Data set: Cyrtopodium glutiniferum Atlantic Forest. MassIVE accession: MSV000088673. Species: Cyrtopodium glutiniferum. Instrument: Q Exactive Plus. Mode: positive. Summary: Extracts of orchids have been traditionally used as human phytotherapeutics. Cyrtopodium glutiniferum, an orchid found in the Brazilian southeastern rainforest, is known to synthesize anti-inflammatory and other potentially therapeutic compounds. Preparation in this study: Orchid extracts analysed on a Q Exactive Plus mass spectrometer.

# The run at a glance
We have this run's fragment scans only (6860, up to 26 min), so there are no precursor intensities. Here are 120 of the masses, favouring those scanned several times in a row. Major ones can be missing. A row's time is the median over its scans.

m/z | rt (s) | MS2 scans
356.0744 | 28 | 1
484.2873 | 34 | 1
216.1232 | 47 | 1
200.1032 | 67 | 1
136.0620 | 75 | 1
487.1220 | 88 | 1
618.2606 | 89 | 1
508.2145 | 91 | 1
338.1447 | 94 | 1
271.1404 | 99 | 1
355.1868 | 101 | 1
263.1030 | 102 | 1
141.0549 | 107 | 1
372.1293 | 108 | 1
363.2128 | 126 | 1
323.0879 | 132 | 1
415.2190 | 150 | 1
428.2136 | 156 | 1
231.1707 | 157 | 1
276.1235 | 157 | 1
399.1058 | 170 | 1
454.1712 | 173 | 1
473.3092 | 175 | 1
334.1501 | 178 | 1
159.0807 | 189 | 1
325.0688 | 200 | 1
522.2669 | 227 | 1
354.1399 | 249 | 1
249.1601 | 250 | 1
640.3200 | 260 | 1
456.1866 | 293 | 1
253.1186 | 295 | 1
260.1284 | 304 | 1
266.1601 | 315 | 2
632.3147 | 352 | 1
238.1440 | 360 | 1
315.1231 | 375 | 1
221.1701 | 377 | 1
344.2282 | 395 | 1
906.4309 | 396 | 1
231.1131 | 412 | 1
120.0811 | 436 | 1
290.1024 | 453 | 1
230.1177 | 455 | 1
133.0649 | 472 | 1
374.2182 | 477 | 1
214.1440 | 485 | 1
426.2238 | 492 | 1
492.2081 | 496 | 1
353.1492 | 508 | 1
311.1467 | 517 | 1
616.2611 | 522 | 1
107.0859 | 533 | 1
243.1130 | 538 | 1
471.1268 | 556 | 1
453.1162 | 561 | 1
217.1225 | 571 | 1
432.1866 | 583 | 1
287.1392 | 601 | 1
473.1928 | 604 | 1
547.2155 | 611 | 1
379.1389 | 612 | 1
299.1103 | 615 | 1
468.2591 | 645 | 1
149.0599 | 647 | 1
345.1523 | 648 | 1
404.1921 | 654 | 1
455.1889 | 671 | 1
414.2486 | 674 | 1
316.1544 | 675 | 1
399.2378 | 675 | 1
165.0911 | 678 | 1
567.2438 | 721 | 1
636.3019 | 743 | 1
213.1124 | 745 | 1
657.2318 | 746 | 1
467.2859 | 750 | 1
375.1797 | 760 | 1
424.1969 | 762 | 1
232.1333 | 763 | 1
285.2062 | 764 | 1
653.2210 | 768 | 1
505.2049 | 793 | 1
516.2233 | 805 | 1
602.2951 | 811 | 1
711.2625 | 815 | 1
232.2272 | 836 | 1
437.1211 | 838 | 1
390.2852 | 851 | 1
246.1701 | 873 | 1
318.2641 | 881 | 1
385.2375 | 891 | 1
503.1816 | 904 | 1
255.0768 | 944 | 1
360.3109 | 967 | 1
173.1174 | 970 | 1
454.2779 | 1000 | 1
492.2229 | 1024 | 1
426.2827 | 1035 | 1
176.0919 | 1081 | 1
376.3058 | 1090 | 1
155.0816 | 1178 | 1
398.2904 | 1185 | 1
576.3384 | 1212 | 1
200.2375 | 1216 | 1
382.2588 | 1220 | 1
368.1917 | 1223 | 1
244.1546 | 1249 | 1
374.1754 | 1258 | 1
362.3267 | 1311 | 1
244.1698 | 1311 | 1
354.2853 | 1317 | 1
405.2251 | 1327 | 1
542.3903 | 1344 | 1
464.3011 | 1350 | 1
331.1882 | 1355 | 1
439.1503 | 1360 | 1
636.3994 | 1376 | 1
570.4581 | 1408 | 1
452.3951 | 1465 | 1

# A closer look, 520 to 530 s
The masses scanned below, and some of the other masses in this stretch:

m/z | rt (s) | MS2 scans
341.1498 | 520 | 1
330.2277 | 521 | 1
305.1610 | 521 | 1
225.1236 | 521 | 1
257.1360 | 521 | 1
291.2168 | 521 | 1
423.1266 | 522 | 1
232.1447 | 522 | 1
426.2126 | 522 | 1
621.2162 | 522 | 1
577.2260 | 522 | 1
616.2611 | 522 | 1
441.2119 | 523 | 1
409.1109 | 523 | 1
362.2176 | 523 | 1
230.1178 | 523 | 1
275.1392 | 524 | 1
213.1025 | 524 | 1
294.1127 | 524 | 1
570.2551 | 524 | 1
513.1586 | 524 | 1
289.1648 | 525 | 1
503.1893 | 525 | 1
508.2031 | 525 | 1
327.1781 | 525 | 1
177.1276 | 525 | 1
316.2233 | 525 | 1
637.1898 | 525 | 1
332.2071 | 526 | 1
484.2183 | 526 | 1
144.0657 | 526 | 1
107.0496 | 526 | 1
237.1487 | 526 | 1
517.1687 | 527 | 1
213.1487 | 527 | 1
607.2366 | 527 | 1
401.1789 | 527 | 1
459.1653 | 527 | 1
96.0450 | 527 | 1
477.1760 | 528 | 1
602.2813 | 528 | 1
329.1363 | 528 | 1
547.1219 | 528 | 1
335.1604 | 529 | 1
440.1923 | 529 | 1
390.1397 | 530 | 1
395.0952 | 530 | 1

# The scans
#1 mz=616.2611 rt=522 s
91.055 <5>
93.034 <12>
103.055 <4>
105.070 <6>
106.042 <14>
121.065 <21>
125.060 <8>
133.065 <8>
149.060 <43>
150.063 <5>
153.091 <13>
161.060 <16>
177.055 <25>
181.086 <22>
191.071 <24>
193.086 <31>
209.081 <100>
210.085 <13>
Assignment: [M+NH4]+ of C28H38O14; a weak lead is COc1cc(C=CCO)cc(OC)c1OC(CO)C(O)c1cc(OC)c(OC2OC(CO)C(O)C(O)C2O)c(OC)c1 or something close to it. Estimated probability 0.52.
Fragment ions:
  209.081 C11H13O4+
  193.086 C11H13O3+
  191.071 C11H11O3+
  181.086 C10H13O3+
  177.055 C10H9O3+
  161.060 C10H9O2+
  153.091 C9H13O2+
  149.060 C9H9O2+
  133.065 C9H9O+
  125.060 C7H9O2+
  121.065 C8H9O+
  106.042 C7H6O+•
  105.070 C8H9+
  103.055 C8H7+
  93.034 C6H5O+
  91.055 C7H7+

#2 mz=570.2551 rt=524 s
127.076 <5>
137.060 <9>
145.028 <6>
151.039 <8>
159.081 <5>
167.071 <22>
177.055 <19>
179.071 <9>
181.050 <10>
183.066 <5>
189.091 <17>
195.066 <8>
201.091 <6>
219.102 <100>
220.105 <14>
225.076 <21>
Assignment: Ion C27H40NO12+, likely [M+NH4]+ of C27H36O12; structure open. Estimated probability 0.99.
Fragment ions:
  225.076 C11H13O5+
  219.102 C13H15O3+
  201.091 C13H13O2+
  195.066 C10H11O4+
  189.091 C12H13O2+
  183.066 C9H11O4+
  181.050 C9H9O4+
  179.071 C10H11O3+
  177.055 C10H9O3+
  167.071 C9H11O3+
  159.081 C11H11O+
  151.039 C8H7O3+
  145.028 C9H5O2+
  137.060 C8H9O2+
  127.076 C7H11O2+

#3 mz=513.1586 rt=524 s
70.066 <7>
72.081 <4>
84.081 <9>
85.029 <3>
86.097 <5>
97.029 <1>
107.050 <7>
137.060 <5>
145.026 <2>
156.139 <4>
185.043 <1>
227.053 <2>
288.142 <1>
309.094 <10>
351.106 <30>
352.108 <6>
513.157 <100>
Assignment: Neutral losses: C6H10O5 to 351.106. Small ions: 156.139 C9H18NO+, 107.050 C7H7O+, 86.097 C5H12N+, 85.029 C4H5O2+, 84.081 C5H10N+, 72.081 C4H10N+, 70.066 C4H8N+. Possible markers: 86.097 (leucine or isoleucine immonium), 84.081 (lysine or pipecolate immonium), 70.066 (proline immonium). Formula: undetermined. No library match.

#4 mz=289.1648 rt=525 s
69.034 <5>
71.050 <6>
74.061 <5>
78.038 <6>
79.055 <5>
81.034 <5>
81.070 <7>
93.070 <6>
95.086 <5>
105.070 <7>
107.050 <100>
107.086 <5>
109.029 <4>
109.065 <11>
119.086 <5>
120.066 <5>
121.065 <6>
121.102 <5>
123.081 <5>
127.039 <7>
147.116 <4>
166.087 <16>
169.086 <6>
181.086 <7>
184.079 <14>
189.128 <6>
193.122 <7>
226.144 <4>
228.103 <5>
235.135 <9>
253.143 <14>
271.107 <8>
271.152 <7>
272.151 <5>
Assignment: Composition C14H25O6+; not identified further. Estimated probability 0.94.
Fragment ions:
  193.122 C12H17O2+
  189.128 C13H17O+
  169.086 C9H13O3+
  127.039 C6H7O3+
  123.081 C8H11O+
  121.102 C9H13+
  121.065 C8H9O+
  119.086 C9H11+
  109.065 C7H9O+
  109.029 C6H5O2+
  107.086 C8H11+
  107.050 C7H7O+
  105.070 C8H9+
  95.086 C7H11+
  93.070 C7H9+
  81.070 C6H9+
  81.034 C5H5O+
  79.055 C6H7+
  71.050 C4H7O+
  69.034 C4H5O+

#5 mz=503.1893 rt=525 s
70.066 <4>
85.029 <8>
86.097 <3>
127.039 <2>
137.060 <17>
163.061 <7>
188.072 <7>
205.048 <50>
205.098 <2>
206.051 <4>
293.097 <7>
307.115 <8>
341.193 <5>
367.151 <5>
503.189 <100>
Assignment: Ion formula probably C24H32NaO10+. Estimated probability 0.51.
Fragment ions:
  503.189 C24H32NaO10+ precursor
  205.048 C9H10NaO4+
  163.061 C6H11O5+
  137.060 C8H9O2+
  127.039 C6H7O3+
  85.029 C4H5O2+

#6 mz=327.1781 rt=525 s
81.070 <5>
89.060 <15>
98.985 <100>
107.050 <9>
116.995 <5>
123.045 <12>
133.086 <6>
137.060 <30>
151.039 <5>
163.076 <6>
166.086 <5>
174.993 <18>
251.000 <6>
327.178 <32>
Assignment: Small ions: 133.086 C6H13O3+, 123.045 C7H7O2+, 107.050 C7H7O+, 89.060 C4H9O2+, 81.070 C6H9+. Possible markers: 89.060 (polyethylene glycol unit). Candidate ion formulas, none certain: C15H28NaO6+, score 0.26. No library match.

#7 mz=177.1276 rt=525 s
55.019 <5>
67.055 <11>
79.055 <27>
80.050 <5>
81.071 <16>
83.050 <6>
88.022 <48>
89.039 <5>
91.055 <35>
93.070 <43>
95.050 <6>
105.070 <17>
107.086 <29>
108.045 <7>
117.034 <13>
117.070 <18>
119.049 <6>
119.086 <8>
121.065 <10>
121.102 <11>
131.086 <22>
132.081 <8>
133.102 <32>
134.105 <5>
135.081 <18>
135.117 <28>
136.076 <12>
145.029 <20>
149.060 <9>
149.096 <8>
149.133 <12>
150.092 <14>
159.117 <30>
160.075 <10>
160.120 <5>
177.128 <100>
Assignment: Composition C12H17O+; not identified further. Estimated probability 1.00.
Fragment ions:
  177.128 C12H17O+ precursor
  159.117 C12H15+
  149.133 C11H17+
  149.096 C10H13O+
  135.117 C10H15+
  135.081 C9H11O+
  133.102 C10H13+
  131.086 C10H11+
  121.102 C9H13+
  121.065 C8H9O+
  119.086 C9H11+
  119.049 C8H7O+
  117.070 C9H9+
  107.086 C8H11+
  105.070 C8H9+
  95.050 C6H7O+
  93.070 C7H9+
  91.055 C7H7+
  89.039 C7H5+
  83.050 C5H7O+
  81.071 C6H9+
  79.055 C6H7+
  67.055 C5H7+
  55.019 C3H3O+

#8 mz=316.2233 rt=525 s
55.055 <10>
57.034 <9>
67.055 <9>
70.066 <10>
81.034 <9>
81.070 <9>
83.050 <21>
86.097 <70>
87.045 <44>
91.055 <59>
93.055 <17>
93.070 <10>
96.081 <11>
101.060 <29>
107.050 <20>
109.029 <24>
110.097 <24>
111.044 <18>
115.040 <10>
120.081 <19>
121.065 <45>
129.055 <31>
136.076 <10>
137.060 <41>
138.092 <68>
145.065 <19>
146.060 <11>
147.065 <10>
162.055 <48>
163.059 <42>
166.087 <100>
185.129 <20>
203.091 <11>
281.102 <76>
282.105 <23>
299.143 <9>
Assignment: Ion C15H30N3O4+, likely [M+H]+ of C15H29N3O4; structure open. This scan alone may not settle the call. Estimated probability 0.90.
Fragment ions:
  185.129 C9H17N2O2+
  166.087 C9H12NO2+
  162.055 C9H8NO2+
  147.065 C6H11O4+
  146.060 C9H8NO+
  145.065 C10H9O+
  138.092 C8H12NO+
  137.060 C8H9O2+
  136.076 C8H10NO+
  129.055 C6H9O3+
  121.065 C8H9O+
  120.081 C8H10N+
  115.040 C5H7O3+
  111.044 C6H7O2+
  110.097 C7H12N+
  109.029 C6H5O2+
  107.050 C7H7O+
  101.060 C5H9O2+
  96.081 C6H10N+
  93.070 C7H9+
  93.055 C3H9O3+
  91.055 C7H7+
  87.045 C4H7O2+
  86.097 C5H12N+
  83.050 C5H7O+
  81.070 C6H9+
  81.034 C5H5O+
  70.066 C4H8N+
  67.055 C5H7+
  57.034 C3H5O+
  55.055 C4H7+
Possible structures for C15H29N3O4 [M+H]+ (probability):
  Leu-Ala-Leu, CC(C)CC(N)C(=O)NC(C)C(=O)NC(CC(C)C)C(=O)O 0.12
  other 0.88

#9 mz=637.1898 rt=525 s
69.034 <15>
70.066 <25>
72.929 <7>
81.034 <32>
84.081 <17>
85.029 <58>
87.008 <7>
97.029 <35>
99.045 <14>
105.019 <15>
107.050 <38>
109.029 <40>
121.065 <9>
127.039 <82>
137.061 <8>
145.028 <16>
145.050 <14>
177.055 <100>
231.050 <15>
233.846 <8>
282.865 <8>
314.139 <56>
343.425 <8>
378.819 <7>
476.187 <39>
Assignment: Comes out with scan 1, and the two masses fit one molecule, C28H38O14, as [M+NH4]+ there and [M+K]+ here. Going by this scan only: Small ions: 137.061 C8H9O2+, 127.039 C6H7O3+, 121.065 C8H9O+, 109.029 C6H5O2+, 107.050 C7H7O+, 105.019 C3H5O4+, 99.045 C5H7O2+, 97.029 C5H5O2+, 87.008 C3H3O3+, 85.029 C4H5O2+, 84.081 C5H10N+, 81.034 C5H5O+, 70.066 C4H8N+, 69.034 C4H5O+. Possible markers: 84.081 (lysine or pipecolate immonium), 70.066 (proline immonium). Formula: undetermined. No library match.

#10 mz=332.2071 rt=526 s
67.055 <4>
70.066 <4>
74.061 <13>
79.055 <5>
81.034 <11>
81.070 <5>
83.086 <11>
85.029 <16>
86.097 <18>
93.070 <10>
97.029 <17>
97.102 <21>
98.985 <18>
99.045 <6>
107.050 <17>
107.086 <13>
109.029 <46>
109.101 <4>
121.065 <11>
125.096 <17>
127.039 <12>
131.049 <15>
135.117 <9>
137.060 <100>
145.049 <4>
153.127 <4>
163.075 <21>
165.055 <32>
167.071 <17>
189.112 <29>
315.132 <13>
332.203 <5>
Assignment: Ion formula probably C16H30NO6+. Another ion of the same compound would help confirm this. Estimated probability 0.73.
Fragment ions:
  189.112 C9H17O4+
  167.071 C9H11O3+
  165.055 C9H9O3+
  163.075 C10H11O2+
  153.127 C10H17O+
  145.049 C6H9O4+
  137.060 C8H9O2+
  135.117 C10H15+
  131.049 C9H7O+
  127.039 C6H7O3+
  125.096 C8H13O+
  121.065 C8H9O+
  109.101 C8H13+
  109.029 C6H5O2+
  107.086 C8H11+
  107.050 C7H7O+
  99.045 C5H7O2+
  97.102 C7H13+
  97.029 C5H5O2+
  93.070 C7H9+
  86.097 C5H12N+
  85.029 C4H5O2+
  83.086 C6H11+
  81.070 C6H9+
  81.034 C5H5O+
  79.055 C6H7+
  74.061 C3H8NO+
  70.066 C4H8N+
  67.055 C5H7+

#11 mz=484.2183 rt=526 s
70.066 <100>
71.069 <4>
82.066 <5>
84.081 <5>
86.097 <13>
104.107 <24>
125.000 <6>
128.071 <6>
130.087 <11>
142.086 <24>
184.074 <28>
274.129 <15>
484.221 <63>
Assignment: Small ions: 142.086 C7H12NO2+, 130.087 C6H12NO2+, 128.071 C6H10NO2+, 104.107 C5H14NO+, 86.097 C5H12N+, 70.066 C4H8N+. Possible markers: 104.107 (choline), 70.066 (proline immonium). Formula: undetermined. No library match.

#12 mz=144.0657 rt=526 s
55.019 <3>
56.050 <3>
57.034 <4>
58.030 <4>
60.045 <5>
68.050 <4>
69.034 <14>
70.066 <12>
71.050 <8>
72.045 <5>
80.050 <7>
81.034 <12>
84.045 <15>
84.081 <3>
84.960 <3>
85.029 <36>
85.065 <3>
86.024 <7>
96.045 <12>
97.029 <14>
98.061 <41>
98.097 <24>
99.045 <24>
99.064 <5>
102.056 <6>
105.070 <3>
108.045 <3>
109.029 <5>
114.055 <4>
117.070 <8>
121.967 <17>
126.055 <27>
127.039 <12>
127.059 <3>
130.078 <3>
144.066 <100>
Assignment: Composition C6H10NO3+; not identified further. May be an in-source fragment. Estimated probability 0.99.
Fragment ions:
  144.066 C6H10NO3+ precursor
  127.039 C6H7O3+
  126.055 C6H8NO2+
  114.055 C5H8NO2+
  109.029 C6H5O2+
  108.045 C6H6NO+
  102.056 C4H8NO2+
  99.045 C5H7O2+
  98.061 C5H8NO+
  97.029 C5H5O2+
  96.045 C5H6NO+
  86.024 C3H4NO2+
  85.065 C5H9O+
  85.029 C4H5O2+
  84.045 C4H6NO+
  81.034 C5H5O+
  80.050 C5H6N+
  72.045 C3H6NO+
  71.050 C4H7O+
  70.066 C4H8N+
  69.034 C4H5O+
  68.050 C4H6N+
  60.045 C2H6NO+
  58.030 C2H4NO+
  57.034 C3H5O+
  56.050 C3H6N+
  55.019 C3H3O+

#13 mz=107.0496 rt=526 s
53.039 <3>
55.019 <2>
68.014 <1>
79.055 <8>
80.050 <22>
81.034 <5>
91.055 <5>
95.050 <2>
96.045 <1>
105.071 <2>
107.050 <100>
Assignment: Composition C7H7O+; not identified further. May be an in-source fragment.

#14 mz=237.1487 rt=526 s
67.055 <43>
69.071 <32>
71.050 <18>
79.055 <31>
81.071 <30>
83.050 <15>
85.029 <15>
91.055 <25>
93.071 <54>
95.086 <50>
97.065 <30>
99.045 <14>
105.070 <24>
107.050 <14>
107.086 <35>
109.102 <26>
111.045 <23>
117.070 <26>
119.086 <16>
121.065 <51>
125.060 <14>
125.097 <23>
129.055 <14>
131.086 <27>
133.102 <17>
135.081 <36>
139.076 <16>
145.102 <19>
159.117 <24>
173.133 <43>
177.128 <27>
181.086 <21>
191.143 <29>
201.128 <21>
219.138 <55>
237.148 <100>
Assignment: Composition C14H21O3+; not identified further. Estimated probability 1.00.
Fragment ions:
  237.148 C14H21O3+ precursor
  219.138 C14H19O2+
  201.128 C14H17O+
  191.143 C13H19O+
  181.086 C10H13O3+
  177.128 C12H17O+
  173.133 C13H17+
  159.117 C12H15+
  145.102 C11H13+
  139.076 C8H11O2+
  135.081 C9H11O+
  133.102 C10H13+
  131.086 C10H11+
  129.055 C6H9O3+
  125.097 C8H13O+
  125.060 C7H9O2+
  121.065 C8H9O+
  119.086 C9H11+
  117.070 C9H9+
  111.045 C6H7O2+
  109.102 C8H13+
  107.086 C8H11+
  107.050 C7H7O+
  105.070 C8H9+
  99.045 C5H7O2+
  97.065 C6H9O+
  95.086 C7H11+
  93.071 C7H9+
  91.055 C7H7+
  85.029 C4H5O2+
  83.050 C5H7O+
  81.071 C6H9+
  79.055 C6H7+
  71.050 C4H7O+
  69.071 C5H9+
  67.055 C5H7+

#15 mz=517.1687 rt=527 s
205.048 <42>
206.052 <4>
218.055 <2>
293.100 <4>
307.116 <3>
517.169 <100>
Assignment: Ion C24H30NaO11+, likely [M+Na]+ of C24H30O11; structure open. Estimated probability 0.78.
Fragment ions:
  517.169 C24H30NaO11+ precursor
  307.116 C14H20NaO6+
  293.100 C13H18NaO6+
  205.048 C9H10NaO4+

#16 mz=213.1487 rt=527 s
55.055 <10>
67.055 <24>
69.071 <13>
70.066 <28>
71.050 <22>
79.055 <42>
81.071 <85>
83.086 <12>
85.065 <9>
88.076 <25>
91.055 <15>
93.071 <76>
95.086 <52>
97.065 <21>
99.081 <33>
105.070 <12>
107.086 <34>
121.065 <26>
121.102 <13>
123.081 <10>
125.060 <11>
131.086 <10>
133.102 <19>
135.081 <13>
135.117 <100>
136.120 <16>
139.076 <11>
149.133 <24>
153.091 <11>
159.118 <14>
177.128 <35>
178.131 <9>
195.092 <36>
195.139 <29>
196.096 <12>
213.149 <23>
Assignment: The ion is best explained as C12H21O3+.
Fragment ions:
  213.149 C12H21O3+ precursor
  195.139 C12H19O2+
  177.128 C12H17O+
  159.118 C12H15+
  153.091 C9H13O2+
  149.133 C11H17+
  139.076 C8H11O2+
  135.117 C10H15+
  135.081 C9H11O+
  133.102 C10H13+
  131.086 C10H11+
  125.060 C7H9O2+
  123.081 C8H11O+
  121.102 C9H13+
  107.086 C8H11+
  105.070 C8H9+
  99.081 C6H11O+
  97.065 C6H9O+
  95.086 C7H11+
  93.071 C7H9+
  91.055 C7H7+
  85.065 C5H9O+
  83.086 C6H11+
  81.071 C6H9+
  79.055 C6H7+
  71.050 C4H7O+
  69.071 C5H9+
  67.055 C5H7+
  55.055 C4H7+

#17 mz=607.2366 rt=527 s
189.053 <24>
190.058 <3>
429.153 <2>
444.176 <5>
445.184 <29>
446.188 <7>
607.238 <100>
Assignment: Ion C28H40NaO13+, likely [M+Na]+ of C28H40O13; structure open. Estimated probability 0.96.
Fragment ions:
  607.238 C28H40NaO13+ precursor
  445.184 C22H30NaO8+
  444.176 C22H29NaO8+•
  429.153 C21H26NaO8+
  189.053 C9H10NaO3+
Possible structures for C28H40O13 [M+Na]+ (probability):
  COc1cc(CC(CO)C(CO)Cc2cc(OC)c(OC3OC(CO)C(O)C(O)C3O)c(OC)c2)cc(OC)c1O 0.45
  COCC(Cc1cc(OC)c(O)c(OC)c1)C(COC1OC(CO)C(O)C(O)C1O)Cc1cc(O)c(O)c(OC)c1 0.04
  COc1cc(CC(CO)C(COC2OC(CO)C(O)C(O)C2O)Cc2cc(OC)c(O)c(OC)c2)cc(OC)c1O 0.03
  other 0.48

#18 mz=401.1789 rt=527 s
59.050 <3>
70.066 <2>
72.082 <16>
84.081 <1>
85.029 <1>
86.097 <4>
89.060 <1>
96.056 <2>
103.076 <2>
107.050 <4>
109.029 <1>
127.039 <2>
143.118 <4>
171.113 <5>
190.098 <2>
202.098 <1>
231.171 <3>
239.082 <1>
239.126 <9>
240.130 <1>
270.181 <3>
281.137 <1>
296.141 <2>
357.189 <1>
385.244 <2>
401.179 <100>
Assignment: Neutral losses: C6H10O5 to 239.126. Small ions: 171.113 C8H15N2O2+, 143.118 C7H15N2O+, 127.039 C6H7O3+, 109.029 C6H5O2+, 107.050 C7H7O+, 103.076 C5H11O2+, 96.056 C4H6N3+, 89.060 C4H9O2+, 86.097 C5H12N+, 84.081 C5H10N+, 72.082 C4H10N+, 70.066 C4H8N+. Possible markers: 86.097 (leucine or isoleucine immonium). Formula: undetermined. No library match.

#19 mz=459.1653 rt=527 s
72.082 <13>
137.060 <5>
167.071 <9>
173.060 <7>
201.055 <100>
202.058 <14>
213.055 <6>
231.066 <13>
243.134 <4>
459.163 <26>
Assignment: Ion formula probably C24H27O9+. Estimated probability 0.60.
Fragment ions:
  459.163 C24H27O9+ precursor
  231.066 C13H11O4+
  213.055 C13H9O3+
  201.055 C12H9O3+
  173.060 C11H9O2+
  167.071 C9H11O3+
  137.060 C8H9O2+

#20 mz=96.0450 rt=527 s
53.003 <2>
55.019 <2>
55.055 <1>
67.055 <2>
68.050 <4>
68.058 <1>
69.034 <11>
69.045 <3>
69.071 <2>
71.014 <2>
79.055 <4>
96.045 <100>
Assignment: Neutral losses: HCN to 69.034, CO to 68.050. Small ions: 69.034 C4H5O+. Formula: undetermined. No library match.

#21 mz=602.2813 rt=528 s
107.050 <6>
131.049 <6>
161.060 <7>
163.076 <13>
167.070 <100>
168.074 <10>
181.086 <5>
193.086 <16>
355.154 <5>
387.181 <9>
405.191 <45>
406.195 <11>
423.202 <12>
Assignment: Appears at about the same time as scan 17, and together they fit one molecule, C28H40O13, as [M+Na]+ there and [M+NH4]+ here. [M+NH4]+ of C28H40O13; a weak lead is COc1cc(CC(CO)C(COC2OC(CO)C(O)C(O)C2O)Cc2cc(OC)c(O)c(OC)c2)cc(OC)c1O or something close to it. Estimated probability 0.51. Class: Lignan glycosides.
Fragment ions:
  423.202 C22H31O8+
  405.191 C22H29O7+
  193.086 C11H13O3+
  181.086 C10H13O3+
  167.070 C9H11O3+
  163.076 C10H11O2+
  161.060 C10H9O2+
  131.049 C9H7O+
  107.050 C7H7O+
Possible structures for C28H40O13 [M+NH4]+ (probability):
  COc1cc(CC(CO)C(COC2OC(CO)C(O)C(O)C2O)Cc2cc(OC)c(O)c(OC)c2)cc(OC)c1O 0.23
  COCC(Cc1cc(OC)c(O)c(OC)c1)C(COC1OC(CO)C(O)C(O)C1O)Cc1cc(O)c(O)c(OC)c1 0.04
  COc1cc(CC(CO)C(CO)Cc2cc(OC)c(OC3OC(CO)C(O)C(O)C3O)c(OC)c2)cc(OC)c1O 0.03
  other 0.70

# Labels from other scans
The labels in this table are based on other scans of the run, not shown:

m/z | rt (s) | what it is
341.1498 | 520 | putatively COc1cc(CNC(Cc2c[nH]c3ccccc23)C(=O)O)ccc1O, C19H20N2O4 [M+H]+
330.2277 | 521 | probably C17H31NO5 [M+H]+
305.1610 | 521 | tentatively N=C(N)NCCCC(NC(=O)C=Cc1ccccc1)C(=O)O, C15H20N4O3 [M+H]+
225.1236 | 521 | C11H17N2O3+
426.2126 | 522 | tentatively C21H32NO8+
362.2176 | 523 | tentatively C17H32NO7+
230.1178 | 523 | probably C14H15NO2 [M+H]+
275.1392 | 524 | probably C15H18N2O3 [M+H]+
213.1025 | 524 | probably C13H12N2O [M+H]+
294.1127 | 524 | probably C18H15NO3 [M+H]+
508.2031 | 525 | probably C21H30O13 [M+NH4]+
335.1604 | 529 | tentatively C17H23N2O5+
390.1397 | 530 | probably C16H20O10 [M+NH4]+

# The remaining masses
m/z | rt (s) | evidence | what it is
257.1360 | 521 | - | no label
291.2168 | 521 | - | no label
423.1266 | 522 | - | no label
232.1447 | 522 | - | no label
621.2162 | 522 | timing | probably [M+Na]+ of the molecule that gives 616.2611 (C28H38O14)
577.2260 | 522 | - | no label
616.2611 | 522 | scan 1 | tentatively COc1cc(C=CCO)cc(OC)c1OC(CO)C(O)c1cc(OC)c(OC2OC(CO)C(O)C(O)C2O)c(OC)c1 or an isomer, C28H38O14 [M+NH4]+
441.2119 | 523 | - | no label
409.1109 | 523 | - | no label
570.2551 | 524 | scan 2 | probably C27H36O12 [M+NH4]+
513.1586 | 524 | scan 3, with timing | probably [M+Na]+ of the molecule that gives 508.2031 (C21H30O13)
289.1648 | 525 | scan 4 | C14H25O6+
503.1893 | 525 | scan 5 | tentatively C24H32NaO10+
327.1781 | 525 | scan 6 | no label
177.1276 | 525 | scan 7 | C12H17O+
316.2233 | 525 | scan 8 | probably C15H29N3O4 [M+H]+
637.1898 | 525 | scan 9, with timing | probably [M+K]+ of the molecule that gives 616.2611 (C28H38O14)
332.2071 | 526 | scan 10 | tentatively C16H30NO6+
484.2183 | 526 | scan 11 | no label
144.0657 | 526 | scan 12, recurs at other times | C6H10NO3+ (perhaps background, or a peak's tail)
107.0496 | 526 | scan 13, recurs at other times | probably C7H7O+ (perhaps background, or a peak's tail)
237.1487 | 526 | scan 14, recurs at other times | C14H21O3+ (perhaps background, or a peak's tail)
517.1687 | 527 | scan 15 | probably C24H30O11 [M+Na]+
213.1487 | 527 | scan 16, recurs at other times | C12H21O3+ (perhaps background, or a peak's tail)
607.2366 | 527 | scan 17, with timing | probably [M+Na]+ of the molecule that gives 602.2813 (C28H40O13)
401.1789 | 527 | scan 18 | no label
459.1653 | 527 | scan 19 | tentatively C24H27O9+
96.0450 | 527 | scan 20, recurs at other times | no label (perhaps background, or a peak's tail)
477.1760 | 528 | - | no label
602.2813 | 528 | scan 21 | tentatively COc1cc(CC(CO)C(COC2OC(CO)C(O)C(O)C2O)Cc2cc(OC)c(O)c(OC)c2)cc(OC)c1O or an isomer, C28H40O13 [M+NH4]+
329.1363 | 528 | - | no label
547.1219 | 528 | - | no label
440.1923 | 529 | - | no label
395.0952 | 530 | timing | probably [M+Na]+ of the molecule that gives 390.1397 (C16H20O10)

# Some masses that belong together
- At 522 s, 3 masses probably come from one molecule, tentatively COc1cc(C=CCO)cc(OC)c1OC(CO)C(O)c1cc(OC)c(OC2OC(CO)C(O)C(O)C2O)c(OC)c1 or an isomer (C28H38O14): 616.2611 [M+NH4]+, 621.2162 [M+Na]+ and 637.1898 [M+K]+.
- At 525 s, 2 masses probably come from one molecule, C21H30O13: 508.2031 [M+NH4]+ and 513.1586 [M+Na]+.
- At 528 s, 2 masses probably come from one molecule, tentatively COc1cc(CC(CO)C(COC2OC(CO)C(O)C(O)C2O)Cc2cc(OC)c(O)c(OC)c2)cc(OC)c1O or an isomer (C28H40O13): 602.2813 [M+NH4]+ and 607.2366 [M+Na]+.
- At 530 s, 2 masses probably come from one molecule, C16H20O10: 390.1397 [M+NH4]+ and 395.0952 [M+Na]+.